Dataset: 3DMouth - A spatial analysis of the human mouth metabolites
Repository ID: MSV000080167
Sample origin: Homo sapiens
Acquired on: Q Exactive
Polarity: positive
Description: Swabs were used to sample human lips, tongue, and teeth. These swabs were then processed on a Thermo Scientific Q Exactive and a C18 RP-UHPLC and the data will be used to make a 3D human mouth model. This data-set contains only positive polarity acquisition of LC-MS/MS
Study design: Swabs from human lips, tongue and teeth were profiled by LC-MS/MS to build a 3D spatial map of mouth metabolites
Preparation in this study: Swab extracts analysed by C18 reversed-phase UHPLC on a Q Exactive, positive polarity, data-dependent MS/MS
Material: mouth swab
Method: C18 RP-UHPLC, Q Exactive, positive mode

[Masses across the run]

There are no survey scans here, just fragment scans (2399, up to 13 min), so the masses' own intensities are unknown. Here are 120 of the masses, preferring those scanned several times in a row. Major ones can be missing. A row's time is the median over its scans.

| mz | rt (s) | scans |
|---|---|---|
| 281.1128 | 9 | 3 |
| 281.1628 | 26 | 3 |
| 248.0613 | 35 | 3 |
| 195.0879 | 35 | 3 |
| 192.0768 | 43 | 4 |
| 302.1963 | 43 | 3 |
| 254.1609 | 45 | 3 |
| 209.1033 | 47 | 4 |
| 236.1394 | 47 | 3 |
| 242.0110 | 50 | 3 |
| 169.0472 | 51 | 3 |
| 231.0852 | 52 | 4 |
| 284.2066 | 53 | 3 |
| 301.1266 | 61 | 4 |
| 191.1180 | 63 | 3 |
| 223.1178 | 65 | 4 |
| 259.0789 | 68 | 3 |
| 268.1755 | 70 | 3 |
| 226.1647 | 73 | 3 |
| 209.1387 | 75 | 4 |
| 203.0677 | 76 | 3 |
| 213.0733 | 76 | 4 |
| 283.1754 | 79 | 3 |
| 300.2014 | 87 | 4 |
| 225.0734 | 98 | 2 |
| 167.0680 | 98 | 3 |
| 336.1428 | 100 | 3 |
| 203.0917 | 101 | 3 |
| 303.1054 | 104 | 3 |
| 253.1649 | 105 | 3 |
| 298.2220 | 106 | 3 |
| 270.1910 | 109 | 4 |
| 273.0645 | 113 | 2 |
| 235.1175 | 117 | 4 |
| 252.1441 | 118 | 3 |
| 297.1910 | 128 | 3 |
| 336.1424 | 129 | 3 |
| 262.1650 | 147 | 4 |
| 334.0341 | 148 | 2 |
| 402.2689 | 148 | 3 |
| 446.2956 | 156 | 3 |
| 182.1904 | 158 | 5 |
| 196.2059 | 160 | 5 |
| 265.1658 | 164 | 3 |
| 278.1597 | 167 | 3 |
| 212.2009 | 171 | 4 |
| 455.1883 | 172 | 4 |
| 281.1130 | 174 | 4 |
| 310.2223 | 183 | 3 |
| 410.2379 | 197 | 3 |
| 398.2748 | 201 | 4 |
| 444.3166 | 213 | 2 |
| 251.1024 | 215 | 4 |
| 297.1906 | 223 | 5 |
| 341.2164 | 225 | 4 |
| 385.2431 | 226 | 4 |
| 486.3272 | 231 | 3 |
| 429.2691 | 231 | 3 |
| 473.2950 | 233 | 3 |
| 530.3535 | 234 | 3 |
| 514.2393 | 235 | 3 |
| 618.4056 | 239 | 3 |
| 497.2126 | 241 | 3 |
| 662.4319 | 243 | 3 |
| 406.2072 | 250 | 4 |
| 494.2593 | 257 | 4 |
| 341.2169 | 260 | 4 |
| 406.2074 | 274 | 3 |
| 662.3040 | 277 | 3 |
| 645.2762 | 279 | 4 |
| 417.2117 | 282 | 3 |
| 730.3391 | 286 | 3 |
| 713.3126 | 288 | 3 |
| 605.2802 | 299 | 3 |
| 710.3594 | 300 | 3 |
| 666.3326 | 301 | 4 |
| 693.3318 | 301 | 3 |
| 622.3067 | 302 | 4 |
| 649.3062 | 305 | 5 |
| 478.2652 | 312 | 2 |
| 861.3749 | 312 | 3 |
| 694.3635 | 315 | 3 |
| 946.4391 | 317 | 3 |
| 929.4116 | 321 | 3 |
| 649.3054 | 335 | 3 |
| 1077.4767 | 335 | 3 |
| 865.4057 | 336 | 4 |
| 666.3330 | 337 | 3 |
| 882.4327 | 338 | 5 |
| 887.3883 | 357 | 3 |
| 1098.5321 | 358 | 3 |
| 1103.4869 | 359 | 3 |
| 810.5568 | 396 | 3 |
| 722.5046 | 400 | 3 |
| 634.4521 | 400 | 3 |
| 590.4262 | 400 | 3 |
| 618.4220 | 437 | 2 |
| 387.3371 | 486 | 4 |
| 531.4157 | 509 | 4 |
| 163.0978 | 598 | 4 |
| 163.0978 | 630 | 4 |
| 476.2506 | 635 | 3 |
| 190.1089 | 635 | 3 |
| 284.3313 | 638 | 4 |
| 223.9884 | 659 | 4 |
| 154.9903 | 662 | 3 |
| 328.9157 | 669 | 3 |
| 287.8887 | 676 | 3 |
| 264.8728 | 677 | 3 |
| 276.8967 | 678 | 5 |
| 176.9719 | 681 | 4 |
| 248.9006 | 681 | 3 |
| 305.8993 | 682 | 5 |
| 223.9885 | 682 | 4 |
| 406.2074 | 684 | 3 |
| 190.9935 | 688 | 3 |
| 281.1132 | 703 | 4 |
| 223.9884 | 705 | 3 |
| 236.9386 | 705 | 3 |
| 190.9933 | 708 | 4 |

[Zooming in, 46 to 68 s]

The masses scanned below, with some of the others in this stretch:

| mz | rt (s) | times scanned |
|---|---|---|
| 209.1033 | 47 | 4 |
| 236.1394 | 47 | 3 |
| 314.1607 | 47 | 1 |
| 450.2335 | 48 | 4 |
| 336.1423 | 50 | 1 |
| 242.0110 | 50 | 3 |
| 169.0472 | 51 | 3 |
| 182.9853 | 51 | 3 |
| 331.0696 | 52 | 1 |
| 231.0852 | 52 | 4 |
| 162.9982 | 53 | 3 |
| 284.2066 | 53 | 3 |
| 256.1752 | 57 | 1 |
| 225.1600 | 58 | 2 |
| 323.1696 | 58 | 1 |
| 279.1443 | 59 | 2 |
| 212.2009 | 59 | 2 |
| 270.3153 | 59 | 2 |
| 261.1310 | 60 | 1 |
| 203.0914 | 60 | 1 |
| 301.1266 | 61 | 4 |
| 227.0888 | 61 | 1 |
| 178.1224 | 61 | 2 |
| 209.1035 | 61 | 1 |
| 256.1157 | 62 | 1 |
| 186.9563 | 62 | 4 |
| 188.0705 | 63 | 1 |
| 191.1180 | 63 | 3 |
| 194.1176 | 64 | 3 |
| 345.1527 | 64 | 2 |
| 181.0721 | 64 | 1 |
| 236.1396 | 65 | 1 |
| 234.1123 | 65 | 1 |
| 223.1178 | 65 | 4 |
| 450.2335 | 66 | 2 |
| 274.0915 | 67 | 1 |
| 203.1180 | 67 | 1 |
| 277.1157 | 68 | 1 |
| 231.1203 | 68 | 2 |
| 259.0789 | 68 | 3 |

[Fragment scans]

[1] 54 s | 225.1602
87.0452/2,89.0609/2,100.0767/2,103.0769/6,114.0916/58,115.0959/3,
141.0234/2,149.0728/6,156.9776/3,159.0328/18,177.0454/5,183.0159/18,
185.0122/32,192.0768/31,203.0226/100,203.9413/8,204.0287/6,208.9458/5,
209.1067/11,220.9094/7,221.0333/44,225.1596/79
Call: Ion C12H21N2O2+, likely [M+H]+ of C12H20N2O2; structure open. Much of the strong signal is not assigned to this ion.

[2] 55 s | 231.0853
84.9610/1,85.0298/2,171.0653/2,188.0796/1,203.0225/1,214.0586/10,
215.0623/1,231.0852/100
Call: Tentative composition C9H12N4NaO2+.
Peaks: 231.0852: C9H12N4NaO2+ (precursor) | 214.0586: C9H9N3NaO2+ | 188.0796: C8H11N3NaO+ | 171.0653: C7H8N4Na+

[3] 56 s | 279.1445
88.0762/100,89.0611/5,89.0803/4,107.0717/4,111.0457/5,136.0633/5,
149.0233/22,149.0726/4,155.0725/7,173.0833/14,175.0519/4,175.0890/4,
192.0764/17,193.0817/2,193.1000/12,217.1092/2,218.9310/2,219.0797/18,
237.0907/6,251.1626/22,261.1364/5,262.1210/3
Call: Ion C13H19N4O3+, likely [M+H]+ of C13H18N4O3; structure open.
Peaks: 261.1364: C13H17N4O2+ | 192.0764: C9H10N3O2+ | 149.0233: C8H5O3+ | 88.0762: C4H10NO+

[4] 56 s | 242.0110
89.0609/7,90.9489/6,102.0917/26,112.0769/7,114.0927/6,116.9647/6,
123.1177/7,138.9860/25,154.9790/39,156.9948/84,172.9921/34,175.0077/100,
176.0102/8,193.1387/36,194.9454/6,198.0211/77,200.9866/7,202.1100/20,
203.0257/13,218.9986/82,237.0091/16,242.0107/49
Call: Likely iron adduct ion: FeC8H12NO4+.

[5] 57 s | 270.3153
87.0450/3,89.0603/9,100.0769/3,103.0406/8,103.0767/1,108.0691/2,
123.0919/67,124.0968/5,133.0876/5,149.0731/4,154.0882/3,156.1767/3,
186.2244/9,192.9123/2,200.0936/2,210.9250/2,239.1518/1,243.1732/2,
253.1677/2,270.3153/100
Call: Tentative composition C18H40N+. A better scan would help confirm this.

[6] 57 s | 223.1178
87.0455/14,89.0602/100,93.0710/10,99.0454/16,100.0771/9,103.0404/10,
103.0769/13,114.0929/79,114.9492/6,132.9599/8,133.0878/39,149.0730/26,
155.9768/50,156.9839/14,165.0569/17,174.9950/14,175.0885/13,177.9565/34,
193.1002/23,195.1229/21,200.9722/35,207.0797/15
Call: Tentative composition C9H19O6+. A better scan would help confirm this. Much of the strong signal is not assigned to this ion.

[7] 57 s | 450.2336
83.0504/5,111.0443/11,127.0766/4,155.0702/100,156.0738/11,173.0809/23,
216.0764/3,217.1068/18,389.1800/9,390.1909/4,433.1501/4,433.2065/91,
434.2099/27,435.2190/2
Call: [M+NH4]+ of C20H32O10, probably 1,4,7,14,17,20-hexaoxacyclohexacosane-8,13,21,26-tetrone, O=C1CCCCC(=O)OCCOCCOC(=O)CCCCC(=O)OCCOCCO1. Likely class: Carboxylic acids and derivatives.
Peaks: 433.2065: C20H33O10+ | 389.1800: C18H29O9+ | 217.1068: C10H17O5+ | 111.0443: C6H7O2+
Structure candidates for C20H32O10 [M+NH4]+, most likely first: 1,4,7,14,17,20-hexaoxacyclohexacosane-8,13,21,26-tetrone, O=C1CCCCC(=O)OCCOCCOC(=O)CCCCC(=O)OCCOCCO1 (0.74) | not listed (0.26)

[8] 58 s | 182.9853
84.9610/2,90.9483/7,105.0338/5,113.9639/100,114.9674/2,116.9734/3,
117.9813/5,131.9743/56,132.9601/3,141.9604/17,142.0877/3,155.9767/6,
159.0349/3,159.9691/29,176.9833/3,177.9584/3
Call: Likely inorganic or metal-containing ion.

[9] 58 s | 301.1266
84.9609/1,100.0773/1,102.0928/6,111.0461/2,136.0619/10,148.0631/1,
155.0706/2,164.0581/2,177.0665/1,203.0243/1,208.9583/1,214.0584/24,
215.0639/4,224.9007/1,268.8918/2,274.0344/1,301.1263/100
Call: Appears at about the same time as scan 3, and the two masses fit one molecule, C13H18N4O3, as [M+H]+ there and [M+Na]+ here. That would make the ion C13H18N4NaO3+.
Peaks: 301.1263: C13H18N4NaO3+ (precursor) | 214.0584: C9H9N3NaO2+ | 177.0665: C9H9N2O2+

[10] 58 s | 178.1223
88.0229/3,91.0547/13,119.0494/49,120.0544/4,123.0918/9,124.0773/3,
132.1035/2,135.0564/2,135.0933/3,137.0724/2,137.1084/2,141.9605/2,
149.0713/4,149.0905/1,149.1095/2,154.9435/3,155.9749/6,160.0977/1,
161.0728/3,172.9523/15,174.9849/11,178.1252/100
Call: Losses from the precursor: C3H9N to 119.0494. By mass alone: 123.0918 C7H11N2+, 91.0547 C7H7+. Often a marker: 91.0547 (benzyl or tropylium); isomers are possible.

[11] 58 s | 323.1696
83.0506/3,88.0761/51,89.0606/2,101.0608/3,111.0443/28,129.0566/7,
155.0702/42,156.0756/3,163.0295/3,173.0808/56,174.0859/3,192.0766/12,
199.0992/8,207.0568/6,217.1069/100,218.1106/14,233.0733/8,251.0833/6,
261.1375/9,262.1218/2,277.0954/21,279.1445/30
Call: Composition C14H27O8+; not identified further. Likely class: Fatty Acyls. A better scan would help confirm this.
Peaks: 279.1445: C12H23O7+ | 217.1069: C10H17O5+ | 111.0443: C6H7O2+

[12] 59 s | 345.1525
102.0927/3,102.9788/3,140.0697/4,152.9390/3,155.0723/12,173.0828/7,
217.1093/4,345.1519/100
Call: Tentative composition C14H26NaO8+. Another ion of the same compound would help confirm this.

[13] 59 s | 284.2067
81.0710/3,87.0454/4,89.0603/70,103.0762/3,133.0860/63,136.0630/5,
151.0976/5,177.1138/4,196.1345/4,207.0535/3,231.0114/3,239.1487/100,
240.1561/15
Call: Tentatively 3,6,9,12,15-Pentaoxaheptadecan-1-ol, CCOCCOCCOCCOCCOCCO (C12H26O6, [M+NH4]+). Likely class: Organooxygen compounds.
Peaks: 239.1487: C10H23O6+ | 196.1345: C11H18NO2+ | 151.0976: C6H15O4+ | 89.0603: C4H9O2+
Structure candidates for C12H26O6 [M+NH4]+, most likely first: 3,6,9,12,15-Pentaoxaheptadecan-1-ol, CCOCCOCCOCCOCCOCCO (0.54) | not listed (0.46)

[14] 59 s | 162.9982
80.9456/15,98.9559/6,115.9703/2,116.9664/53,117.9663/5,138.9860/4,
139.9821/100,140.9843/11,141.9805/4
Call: Likely inorganic or metal-containing ion.

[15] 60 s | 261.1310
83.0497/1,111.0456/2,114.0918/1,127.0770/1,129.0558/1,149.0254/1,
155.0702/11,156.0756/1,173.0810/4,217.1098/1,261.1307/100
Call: Likely magnesium adduct ion: MgC12H19N3O2+.

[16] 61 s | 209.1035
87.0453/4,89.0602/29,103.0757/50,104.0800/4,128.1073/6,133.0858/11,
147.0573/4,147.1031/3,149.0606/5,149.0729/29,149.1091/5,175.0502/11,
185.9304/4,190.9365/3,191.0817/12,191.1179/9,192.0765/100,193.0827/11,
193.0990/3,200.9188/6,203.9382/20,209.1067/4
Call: Composition C9H13N4O2+; not identified further. A better scan would help confirm this.
Peaks: 192.0765: C9H10N3O2+ | 103.0757: C5H11O2+
Structure candidates, most likely first: [3-(carbamoylamino)-4-methylphenyl]urea, Cc1ccc(NC(N)=O)cc1NC(N)=O as [M+H]+ (0.17) | [3-(carbamoylamino)-2-methylphenyl]urea, Cc1c(NC(N)=O)cccc1NC(N)=O as [M+H]+ (0.05) | (3-isocyanato-4-methylphenyl)urea, Cc1ccc(NC(N)=O)cc1N=C=O as [M+NH4]+ (0.05) | not listed (0.73)

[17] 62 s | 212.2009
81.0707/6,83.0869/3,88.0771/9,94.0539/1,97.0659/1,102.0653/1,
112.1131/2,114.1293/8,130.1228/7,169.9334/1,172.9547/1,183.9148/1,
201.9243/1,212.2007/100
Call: Composition C13H26NO+; not identified further. A better scan would help confirm this.

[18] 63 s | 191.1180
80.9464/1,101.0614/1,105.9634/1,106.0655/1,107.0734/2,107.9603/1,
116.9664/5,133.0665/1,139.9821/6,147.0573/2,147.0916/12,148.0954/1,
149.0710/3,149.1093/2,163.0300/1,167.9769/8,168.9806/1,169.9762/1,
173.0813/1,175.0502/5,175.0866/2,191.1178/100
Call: Tentative composition C11H15N2O+. A better scan would help confirm this.

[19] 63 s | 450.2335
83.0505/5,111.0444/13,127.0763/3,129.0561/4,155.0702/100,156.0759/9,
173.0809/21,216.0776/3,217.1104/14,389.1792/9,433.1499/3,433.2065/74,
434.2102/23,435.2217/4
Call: [M+NH4]+ of C20H32O10, probably 1,4,7,14,17,20-hexaoxacyclohexacosane-8,13,21,26-tetrone, O=C1CCCCC(=O)OCCOCCOC(=O)CCCCC(=O)OCCOCCO1. Likely class: Carboxylic acids and derivatives.
Peaks: 433.2065: C20H33O10+ | 217.1104: C13H15NO2+• | 111.0444: C6H7O2+
Structure candidates for C20H32O10 [M+NH4]+, most likely first: 1,4,7,14,17,20-hexaoxacyclohexacosane-8,13,21,26-tetrone, O=C1CCCCC(=O)OCCOCCOC(=O)CCCCC(=O)OCCOCCO1 (0.74) | not listed (0.26)

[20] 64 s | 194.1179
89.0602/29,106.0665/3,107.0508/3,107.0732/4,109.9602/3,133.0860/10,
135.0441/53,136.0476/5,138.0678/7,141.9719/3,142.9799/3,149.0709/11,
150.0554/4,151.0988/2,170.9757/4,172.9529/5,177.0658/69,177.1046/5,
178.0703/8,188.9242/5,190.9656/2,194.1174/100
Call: Composition C11H16NO2+; not identified further.

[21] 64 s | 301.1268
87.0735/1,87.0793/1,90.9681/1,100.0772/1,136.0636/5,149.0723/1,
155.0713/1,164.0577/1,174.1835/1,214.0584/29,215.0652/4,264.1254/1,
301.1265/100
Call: Appears at about the same time as scan 3, and the two masses fit one molecule, C13H18N4O3, as [M+H]+ there and [M+Na]+ here. The ion is then C13H18N4NaO3+.
Peaks: 301.1265: C13H18N4NaO3+ (precursor) | 214.0584: C9H9N3NaO2+ | 136.0636: C7H8N2O+•

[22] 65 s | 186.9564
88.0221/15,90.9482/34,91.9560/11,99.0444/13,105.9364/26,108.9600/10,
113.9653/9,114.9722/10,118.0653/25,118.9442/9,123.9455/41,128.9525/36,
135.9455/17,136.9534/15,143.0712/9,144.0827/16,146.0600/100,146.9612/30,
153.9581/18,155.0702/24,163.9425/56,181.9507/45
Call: Likely inorganic or metal-containing ion.

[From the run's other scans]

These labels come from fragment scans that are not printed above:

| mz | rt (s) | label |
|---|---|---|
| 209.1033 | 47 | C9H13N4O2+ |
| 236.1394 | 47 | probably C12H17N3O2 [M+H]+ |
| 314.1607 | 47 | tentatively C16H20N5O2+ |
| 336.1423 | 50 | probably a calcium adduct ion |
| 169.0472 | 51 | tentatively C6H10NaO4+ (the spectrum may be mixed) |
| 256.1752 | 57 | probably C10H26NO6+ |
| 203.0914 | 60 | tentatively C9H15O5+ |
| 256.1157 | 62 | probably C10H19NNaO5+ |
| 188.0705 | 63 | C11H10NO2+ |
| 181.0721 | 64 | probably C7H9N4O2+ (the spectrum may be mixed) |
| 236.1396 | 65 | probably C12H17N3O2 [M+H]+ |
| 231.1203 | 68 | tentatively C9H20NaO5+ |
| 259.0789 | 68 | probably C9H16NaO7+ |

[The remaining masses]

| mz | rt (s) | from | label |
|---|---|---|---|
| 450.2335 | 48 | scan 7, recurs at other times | likely 1,4,7,14,17,20-hexaoxacyclohexacosane-8,13,21,26-tetrone, C20H32O10 [M+NH4]+, usually a lab contaminant (perhaps background, or a peak's tail) |
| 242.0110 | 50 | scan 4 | probably an iron adduct ion |
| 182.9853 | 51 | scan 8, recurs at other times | probably an inorganic or metal-containing ion (perhaps background, or a peak's tail) |
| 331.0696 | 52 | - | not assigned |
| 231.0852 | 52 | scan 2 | tentatively C9H12N4NaO2+ |
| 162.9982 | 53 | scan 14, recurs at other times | probably an inorganic or metal-containing ion (perhaps background, or a peak's tail) |
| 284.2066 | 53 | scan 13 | tentatively 3,6,9,12,15-Pentaoxaheptadecan-1-ol, C12H26O6 [M+NH4]+, usually a lab contaminant |
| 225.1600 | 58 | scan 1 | probably C12H20N2O2 [M+H]+ (the spectrum may be mixed) |
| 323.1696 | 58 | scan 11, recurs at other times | probably C14H27O8+ (perhaps background, or a peak's tail) |
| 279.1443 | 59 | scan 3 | probably C13H18N4O3 [M+H]+ |
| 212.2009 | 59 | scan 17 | probably C13H26NO+ |
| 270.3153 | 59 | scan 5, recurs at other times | tentatively C18H40N+ (perhaps background, or a peak's tail) |
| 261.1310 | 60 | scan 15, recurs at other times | probably a magnesium adduct ion (perhaps background, or a peak's tail) |
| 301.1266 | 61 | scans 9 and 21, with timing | probably [M+Na]+ of the molecule that gives 279.1443 (C13H18N4O3) |
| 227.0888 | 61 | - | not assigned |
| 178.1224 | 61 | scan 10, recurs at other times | not assigned (perhaps background, or a peak's tail) |
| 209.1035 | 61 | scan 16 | probably C9H13N4O2+ |
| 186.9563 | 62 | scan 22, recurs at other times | probably an inorganic or metal-containing ion (perhaps background, or a peak's tail) |
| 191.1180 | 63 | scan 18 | tentatively C11H15N2O+ |
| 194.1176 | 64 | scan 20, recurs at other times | probably C11H16NO2+ (perhaps background, or a peak's tail) |
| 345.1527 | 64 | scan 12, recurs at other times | tentatively C14H26NaO8+ (perhaps background, or a peak's tail) |
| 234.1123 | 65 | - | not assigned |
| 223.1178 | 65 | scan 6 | tentatively C9H19O6+ (the spectrum may be mixed) |
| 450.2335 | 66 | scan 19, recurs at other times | likely 1,4,7,14,17,20-hexaoxacyclohexacosane-8,13,21,26-tetrone, C20H32O10 [M+NH4]+, usually a lab contaminant (perhaps background, or a peak's tail) |
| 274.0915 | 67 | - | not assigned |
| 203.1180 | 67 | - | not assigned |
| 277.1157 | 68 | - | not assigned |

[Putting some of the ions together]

- At 59 s, 2 masses probably come from one molecule, C13H18N4O3: 279.1443 [M+H]+ and 301.1266 [M+Na]+.